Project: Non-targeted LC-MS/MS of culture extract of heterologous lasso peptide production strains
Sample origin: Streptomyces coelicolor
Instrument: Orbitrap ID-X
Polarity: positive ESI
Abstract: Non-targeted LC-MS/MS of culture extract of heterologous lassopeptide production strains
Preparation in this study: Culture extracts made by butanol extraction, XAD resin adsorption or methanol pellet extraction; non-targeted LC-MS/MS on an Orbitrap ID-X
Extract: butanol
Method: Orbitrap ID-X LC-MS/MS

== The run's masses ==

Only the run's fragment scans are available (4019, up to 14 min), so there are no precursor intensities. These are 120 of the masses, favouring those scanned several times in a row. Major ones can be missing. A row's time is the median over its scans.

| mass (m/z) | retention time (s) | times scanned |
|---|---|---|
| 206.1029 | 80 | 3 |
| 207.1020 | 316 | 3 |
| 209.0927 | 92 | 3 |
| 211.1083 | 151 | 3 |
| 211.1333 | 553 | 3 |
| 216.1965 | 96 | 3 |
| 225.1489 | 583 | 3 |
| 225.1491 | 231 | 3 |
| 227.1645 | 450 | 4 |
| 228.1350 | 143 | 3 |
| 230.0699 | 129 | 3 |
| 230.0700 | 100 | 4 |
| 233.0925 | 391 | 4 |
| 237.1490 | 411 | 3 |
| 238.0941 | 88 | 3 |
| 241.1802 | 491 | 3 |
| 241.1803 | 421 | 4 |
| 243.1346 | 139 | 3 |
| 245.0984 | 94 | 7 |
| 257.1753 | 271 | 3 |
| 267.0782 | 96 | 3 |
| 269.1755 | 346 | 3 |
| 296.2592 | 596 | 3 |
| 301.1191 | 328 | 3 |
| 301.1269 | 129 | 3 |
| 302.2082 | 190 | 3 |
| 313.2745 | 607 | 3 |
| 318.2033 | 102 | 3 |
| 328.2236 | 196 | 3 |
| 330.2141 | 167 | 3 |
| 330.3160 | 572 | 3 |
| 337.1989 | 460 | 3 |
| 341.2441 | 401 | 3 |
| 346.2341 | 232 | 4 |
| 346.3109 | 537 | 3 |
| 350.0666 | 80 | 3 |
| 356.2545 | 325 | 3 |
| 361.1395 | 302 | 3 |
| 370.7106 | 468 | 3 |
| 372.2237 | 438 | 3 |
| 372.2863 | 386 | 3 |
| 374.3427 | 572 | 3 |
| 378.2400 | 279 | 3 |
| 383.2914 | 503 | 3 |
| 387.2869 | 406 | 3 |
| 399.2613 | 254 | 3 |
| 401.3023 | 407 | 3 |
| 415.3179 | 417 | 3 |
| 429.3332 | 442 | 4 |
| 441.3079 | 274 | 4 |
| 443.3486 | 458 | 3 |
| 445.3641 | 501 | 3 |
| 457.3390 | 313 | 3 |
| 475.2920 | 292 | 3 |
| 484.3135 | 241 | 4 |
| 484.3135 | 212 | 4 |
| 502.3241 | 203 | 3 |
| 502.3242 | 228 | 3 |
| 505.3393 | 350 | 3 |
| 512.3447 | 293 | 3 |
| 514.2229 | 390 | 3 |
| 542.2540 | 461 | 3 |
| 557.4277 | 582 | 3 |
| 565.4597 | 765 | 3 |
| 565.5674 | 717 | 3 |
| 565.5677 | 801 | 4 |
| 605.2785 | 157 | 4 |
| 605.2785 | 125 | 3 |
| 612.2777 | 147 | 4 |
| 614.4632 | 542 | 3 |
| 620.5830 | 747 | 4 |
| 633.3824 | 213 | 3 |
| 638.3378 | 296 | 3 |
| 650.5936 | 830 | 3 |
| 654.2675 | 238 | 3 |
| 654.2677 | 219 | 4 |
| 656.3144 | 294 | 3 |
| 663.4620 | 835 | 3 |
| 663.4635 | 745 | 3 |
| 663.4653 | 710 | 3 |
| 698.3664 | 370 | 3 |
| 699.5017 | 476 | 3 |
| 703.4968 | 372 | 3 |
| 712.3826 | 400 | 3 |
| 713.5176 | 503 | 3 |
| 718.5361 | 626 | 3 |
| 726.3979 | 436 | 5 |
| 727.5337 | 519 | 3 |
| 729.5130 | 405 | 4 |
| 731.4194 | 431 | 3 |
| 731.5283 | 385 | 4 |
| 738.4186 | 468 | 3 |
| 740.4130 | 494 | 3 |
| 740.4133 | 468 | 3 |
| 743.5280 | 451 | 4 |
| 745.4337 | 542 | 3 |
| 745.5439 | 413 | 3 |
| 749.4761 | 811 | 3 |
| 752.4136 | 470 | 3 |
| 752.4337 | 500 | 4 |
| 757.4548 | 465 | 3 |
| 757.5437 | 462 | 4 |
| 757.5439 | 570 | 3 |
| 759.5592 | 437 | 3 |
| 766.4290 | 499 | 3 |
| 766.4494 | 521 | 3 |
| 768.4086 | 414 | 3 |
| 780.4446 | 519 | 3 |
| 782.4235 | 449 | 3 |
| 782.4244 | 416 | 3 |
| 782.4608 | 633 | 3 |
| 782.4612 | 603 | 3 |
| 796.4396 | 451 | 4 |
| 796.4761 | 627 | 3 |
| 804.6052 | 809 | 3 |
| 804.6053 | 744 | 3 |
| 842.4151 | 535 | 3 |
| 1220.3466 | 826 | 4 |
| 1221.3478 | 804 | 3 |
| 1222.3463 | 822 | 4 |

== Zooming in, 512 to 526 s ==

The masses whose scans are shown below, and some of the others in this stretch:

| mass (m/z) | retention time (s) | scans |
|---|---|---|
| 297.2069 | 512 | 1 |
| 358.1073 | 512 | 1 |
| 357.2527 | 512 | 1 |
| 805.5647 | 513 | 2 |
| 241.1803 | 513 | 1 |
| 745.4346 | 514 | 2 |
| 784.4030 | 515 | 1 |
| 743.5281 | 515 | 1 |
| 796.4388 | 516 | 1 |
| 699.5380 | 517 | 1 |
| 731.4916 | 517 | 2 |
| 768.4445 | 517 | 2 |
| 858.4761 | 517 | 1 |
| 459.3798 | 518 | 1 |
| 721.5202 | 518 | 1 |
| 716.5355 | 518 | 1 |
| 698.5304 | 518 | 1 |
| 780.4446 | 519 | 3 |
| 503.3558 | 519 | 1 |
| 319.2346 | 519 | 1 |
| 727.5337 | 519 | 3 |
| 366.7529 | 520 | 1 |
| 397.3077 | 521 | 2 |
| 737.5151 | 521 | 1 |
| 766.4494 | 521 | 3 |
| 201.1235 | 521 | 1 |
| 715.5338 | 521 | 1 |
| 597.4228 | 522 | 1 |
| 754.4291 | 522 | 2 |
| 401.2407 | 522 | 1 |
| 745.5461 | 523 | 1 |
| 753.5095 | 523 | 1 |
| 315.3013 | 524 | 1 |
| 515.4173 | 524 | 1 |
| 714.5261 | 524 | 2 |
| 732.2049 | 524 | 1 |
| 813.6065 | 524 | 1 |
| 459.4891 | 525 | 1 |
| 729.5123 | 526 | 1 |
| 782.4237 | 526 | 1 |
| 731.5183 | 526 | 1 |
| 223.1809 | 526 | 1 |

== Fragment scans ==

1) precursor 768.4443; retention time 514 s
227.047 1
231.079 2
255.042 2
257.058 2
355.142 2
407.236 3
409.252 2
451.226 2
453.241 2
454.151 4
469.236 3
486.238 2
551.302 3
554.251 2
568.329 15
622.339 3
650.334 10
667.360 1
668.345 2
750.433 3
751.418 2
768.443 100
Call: Losses from the precursor: NH3 to 751.418, H2O to 750.433.

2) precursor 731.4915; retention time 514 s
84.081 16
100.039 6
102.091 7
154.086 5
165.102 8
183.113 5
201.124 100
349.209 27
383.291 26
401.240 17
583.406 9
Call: Small ions: 165.102 C9H13N2O+, 154.086 C8H12NO2+, 102.091 C5H12NO+, 100.039 C4H6NO2+, 84.081 C5H10N+. Possible markers: 84.081 (lysine or pipecolate immonium).

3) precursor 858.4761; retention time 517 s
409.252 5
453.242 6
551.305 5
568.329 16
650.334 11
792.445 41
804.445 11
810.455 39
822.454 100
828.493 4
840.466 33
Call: Losses from the precursor: H2O to 840.466, 2 H2O to 822.454, 3 H2O to 804.445.

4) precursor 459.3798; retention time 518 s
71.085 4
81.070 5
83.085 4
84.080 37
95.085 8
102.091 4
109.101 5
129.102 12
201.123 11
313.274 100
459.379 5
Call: Fragments: 313.274 C19H37O3+, 201.123 C9H17N2O3+, 129.102 C6H13N2O+, 84.080 C5H10N+. Likely formula C25H50N2O5 ([M+H]+, ion C25H51N2O5+).
Chance of each structure for C25H50N2O5 [M+H]+:
  CCCCCCCCCCCCCCCC(=O)OCC(O)COC(=O)C(N)CCCCN (in silico) (10%)
  none of these (90%)

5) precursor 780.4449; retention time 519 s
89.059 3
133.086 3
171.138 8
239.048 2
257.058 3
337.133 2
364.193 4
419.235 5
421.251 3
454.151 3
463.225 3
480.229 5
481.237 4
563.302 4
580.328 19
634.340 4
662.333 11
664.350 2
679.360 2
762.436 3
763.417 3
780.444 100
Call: Losses from the precursor: NH3 to 763.417. Small ions: 133.086 C6H13O3+, 89.059 C4H9O2+.

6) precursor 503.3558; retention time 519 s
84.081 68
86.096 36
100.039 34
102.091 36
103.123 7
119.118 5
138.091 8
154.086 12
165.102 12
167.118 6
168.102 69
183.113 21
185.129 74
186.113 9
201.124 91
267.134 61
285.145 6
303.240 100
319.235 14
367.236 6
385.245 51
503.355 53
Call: Assigned product ions: 385.245 C18H33N4O5+, 303.240 C14H31N4O3+, 201.124 C9H17N2O3+, 185.129 C9H17N2O2+, 168.102 C9H14NO2+, 84.081 C5H10N+. Likely formula C23H46N6O6 ([M+H]+, ion C23H47N6O6+).
Chance of each structure for C23H46N6O6 [M+H]+:
  NCCCCCN(O)C(=O)CCC(=O)NCCCCCNC(=O)CCC(=O)N(O)CCCCCN (13%)
  NCCCCCNC(=O)CCC(=O)N(O)CCCCCNC(=O)CCC(=O)N(O)CCCCCN (in silico) (10%)
  none of these (77%)

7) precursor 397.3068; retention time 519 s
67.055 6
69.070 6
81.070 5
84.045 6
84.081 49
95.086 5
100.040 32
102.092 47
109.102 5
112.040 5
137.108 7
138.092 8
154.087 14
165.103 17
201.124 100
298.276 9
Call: Assigned product ions: 201.124 C9H17N2O3+, 102.092 C5H12NO+, 100.040 C4H6NO2+, 84.081 C5H10N+. Tentative composition C22H41N2O4+.

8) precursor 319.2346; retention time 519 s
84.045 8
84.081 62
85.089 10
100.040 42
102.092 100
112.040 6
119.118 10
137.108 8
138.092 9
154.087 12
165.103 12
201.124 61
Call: Likely formula C14H30N4O4 ([M+H]+, ion C14H31N4O4+).
Chance of each structure for C14H30N4O4 [M+H]+:
  NCCCCCN(O)C(=O)CCC(=O)NCCCCCNO (in silico) (17%)
  NCCCCCN(O)C(=O)CCC(=O)N(O)CCCCCN (in silico) (4%)
  none of these (79%)

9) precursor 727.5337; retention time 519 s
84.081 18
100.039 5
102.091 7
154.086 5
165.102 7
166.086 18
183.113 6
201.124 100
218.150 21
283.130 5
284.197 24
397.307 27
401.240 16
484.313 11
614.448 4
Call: Tentative formulas, best first: C37H71N6O8+ 0.33. Small ions: 165.102 C9H13N2O+, 154.086 C8H12NO2+, 102.091 C5H12NO+, 100.039 C4H6NO2+, 84.081 C5H10N+. Possible markers: 84.081 (lysine or pipecolate immonium).

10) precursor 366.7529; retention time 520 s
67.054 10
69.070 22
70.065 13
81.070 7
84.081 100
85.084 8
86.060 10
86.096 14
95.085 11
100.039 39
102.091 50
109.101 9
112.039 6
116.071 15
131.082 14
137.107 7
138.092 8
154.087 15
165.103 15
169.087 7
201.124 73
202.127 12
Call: Small ions: 154.087 C8H12NO2+, 102.091 C5H12NO+, 100.039 C4H6NO2+, 84.081 C5H10N+, 69.070 C5H9+. Possible markers: 84.081 (lysine or pipecolate immonium).

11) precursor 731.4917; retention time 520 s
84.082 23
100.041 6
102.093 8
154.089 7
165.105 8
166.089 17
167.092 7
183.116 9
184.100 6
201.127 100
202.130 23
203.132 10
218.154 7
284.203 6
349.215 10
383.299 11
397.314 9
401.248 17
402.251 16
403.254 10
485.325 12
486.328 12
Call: Fragments: 403.254 C18H35N4O6+, 402.251 C21H32N5O3+, 383.299 C15H39N6O5+, 201.127 C14H17O+. Tentative composition C35H67N6O10+.

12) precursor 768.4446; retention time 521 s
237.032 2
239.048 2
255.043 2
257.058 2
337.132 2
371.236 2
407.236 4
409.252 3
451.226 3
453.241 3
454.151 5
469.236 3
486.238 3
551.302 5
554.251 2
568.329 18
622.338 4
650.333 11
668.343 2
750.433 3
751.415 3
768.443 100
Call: Losses from the precursor: NH3 to 751.415, H2O to 750.433.

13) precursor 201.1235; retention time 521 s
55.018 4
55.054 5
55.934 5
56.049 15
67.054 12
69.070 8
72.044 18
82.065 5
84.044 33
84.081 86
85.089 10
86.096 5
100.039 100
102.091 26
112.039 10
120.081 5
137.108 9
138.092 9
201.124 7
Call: Assigned ions: 102.091 C5H12NO+, 100.039 C4H6NO2+, 84.081 C5H10N+, 84.044 C4H6NO+. Ion formula C9H17N2O3+; adduct and structure open.
Chance of each structure for C9H16N2O3 [M+H]+:
  1-[5-(hydroxyamino)pentyl]pyrrolidine-2,5-dione, O=C1CCC(=O)N1CCCCCNO (23%)
  none of these (77%)

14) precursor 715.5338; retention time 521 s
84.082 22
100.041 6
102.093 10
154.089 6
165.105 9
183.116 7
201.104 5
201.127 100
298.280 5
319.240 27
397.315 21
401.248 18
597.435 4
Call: Fragments: 397.315 C16H41N6O5+, 201.127 C14H17O+, 183.116 C14H15+. Tentative composition C36H71N6O8+.
Chance of each structure for C36H70N6O8 [M+H]+:
  CC(C)CCCCCCCCCC(=O)N(O)CCCCCNC(=O)CCC(=O)N(O)CCCCCNC(=O)CCC(=O)N(O)CCCCCN (11%)
  CCCCCCCCCCCCC(=O)N(O)CCCCCNC(=O)CCC(=O)N(O)CCCCCNC(=O)CCC(=O)N(O)CCCCCN (5%)
  none of these (84%)

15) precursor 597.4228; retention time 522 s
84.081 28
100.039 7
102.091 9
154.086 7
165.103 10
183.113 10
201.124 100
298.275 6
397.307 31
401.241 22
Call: Assigned product ions: 401.241 C18H33N4O6+, 397.307 C22H41N2O4+, 201.124 C9H17N2O3+, 84.081 C5H10N+. Tentative composition C31H57N4O7+.

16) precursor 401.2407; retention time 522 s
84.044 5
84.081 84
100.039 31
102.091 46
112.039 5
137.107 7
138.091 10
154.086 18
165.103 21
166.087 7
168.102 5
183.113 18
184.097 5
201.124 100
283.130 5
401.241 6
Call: Level 3: C18H32N4O6 | [M+H]+ | Bisucaberin or isomer | C1CCCNC(=O)CCC(=O)N(O)CCCCCNC(=O)CCC(=O)N(O)C1

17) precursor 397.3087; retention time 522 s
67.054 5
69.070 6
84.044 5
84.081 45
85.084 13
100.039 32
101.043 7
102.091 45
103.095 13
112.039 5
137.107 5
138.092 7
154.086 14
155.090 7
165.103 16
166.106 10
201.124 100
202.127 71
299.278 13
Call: Assigned product ions: 201.124 C9H17N2O3+, 102.091 C5H12NO+. Tentative composition C22H41N2O4+.

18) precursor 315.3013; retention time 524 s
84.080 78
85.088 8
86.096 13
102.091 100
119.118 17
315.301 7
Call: Peaks explained: 119.118 C5H15N2O+, 102.091 C5H12NO+, 84.080 C5H10N+. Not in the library, but it fragments like Lys-C13:0 (CCCCCCCCCCCCC(=O)NC(CCCCN)C(=O)O) offset by -27.9949 = -CO. Formula C18H38N2O2, [M+H]+. The link is tentative.

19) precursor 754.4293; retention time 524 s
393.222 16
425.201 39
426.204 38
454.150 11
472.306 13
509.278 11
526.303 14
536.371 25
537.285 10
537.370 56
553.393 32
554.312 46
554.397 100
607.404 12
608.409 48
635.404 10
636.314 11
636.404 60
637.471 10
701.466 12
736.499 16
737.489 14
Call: Tentative formulas, best first: C41H60N3O10+ 0.11.

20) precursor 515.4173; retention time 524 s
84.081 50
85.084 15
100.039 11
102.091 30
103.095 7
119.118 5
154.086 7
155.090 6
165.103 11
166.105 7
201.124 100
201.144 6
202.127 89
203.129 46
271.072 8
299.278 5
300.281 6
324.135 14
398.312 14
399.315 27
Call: Small ions: 165.103 C9H13N2O+, 154.086 C8H12NO2+, 102.091 C5H12NO+, 100.039 C4H6NO2+, 84.081 C5H10N+. Possible markers: 84.081 (lysine or pipecolate immonium).

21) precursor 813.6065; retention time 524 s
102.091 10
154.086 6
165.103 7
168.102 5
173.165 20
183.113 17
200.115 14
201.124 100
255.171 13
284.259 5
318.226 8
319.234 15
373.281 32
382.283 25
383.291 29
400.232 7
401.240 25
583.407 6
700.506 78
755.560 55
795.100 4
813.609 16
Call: Small ions: 173.165 C9H21N2O+, 165.103 C9H13N2O+, 154.086 C8H12NO2+, 102.091 C5H12NO+.

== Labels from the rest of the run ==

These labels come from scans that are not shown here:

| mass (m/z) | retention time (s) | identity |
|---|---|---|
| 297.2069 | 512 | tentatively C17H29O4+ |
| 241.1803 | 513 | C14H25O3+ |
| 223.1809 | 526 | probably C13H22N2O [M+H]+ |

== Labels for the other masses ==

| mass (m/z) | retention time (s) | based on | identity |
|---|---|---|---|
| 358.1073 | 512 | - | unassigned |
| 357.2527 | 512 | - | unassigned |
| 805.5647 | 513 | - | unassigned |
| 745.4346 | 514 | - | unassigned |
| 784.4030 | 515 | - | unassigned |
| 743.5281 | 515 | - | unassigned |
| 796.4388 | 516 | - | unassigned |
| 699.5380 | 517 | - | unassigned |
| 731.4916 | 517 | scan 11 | tentatively C35H67N6O10+ |
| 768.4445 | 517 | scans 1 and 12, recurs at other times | unassigned (perhaps background, or a peak's tail) |
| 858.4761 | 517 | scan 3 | unassigned |
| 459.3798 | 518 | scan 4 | probably C25H50N2O5 [M+H]+ |
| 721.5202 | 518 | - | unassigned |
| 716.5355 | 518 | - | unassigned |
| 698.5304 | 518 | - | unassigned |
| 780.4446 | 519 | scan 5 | unassigned |
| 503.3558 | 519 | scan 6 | probably C23H46N6O6 [M+H]+ |
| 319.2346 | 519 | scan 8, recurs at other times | probably C14H30N4O4 [M+H]+ (perhaps background, or a peak's tail) |
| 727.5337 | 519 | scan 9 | unassigned |
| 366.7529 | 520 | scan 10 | unassigned |
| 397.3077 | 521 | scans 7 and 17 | tentatively C22H41N2O4+ |
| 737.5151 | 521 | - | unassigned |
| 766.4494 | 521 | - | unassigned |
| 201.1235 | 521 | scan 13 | C9H17N2O3+ |
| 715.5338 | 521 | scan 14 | tentatively C36H71N6O8+ |
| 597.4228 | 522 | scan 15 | tentatively C31H57N4O7+ |
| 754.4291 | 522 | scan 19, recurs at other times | unassigned (perhaps background, or a peak's tail) |
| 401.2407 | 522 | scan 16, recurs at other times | tentatively Bisucaberin or an isomer, C18H32N4O6 [M+H]+ (perhaps background, or a peak's tail) |
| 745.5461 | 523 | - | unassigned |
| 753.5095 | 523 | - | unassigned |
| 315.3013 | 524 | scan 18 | probably C18H38N2O2 [M+H]+ |
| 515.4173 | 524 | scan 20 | unassigned |
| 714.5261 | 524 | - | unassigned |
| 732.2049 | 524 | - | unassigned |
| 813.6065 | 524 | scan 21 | unassigned |
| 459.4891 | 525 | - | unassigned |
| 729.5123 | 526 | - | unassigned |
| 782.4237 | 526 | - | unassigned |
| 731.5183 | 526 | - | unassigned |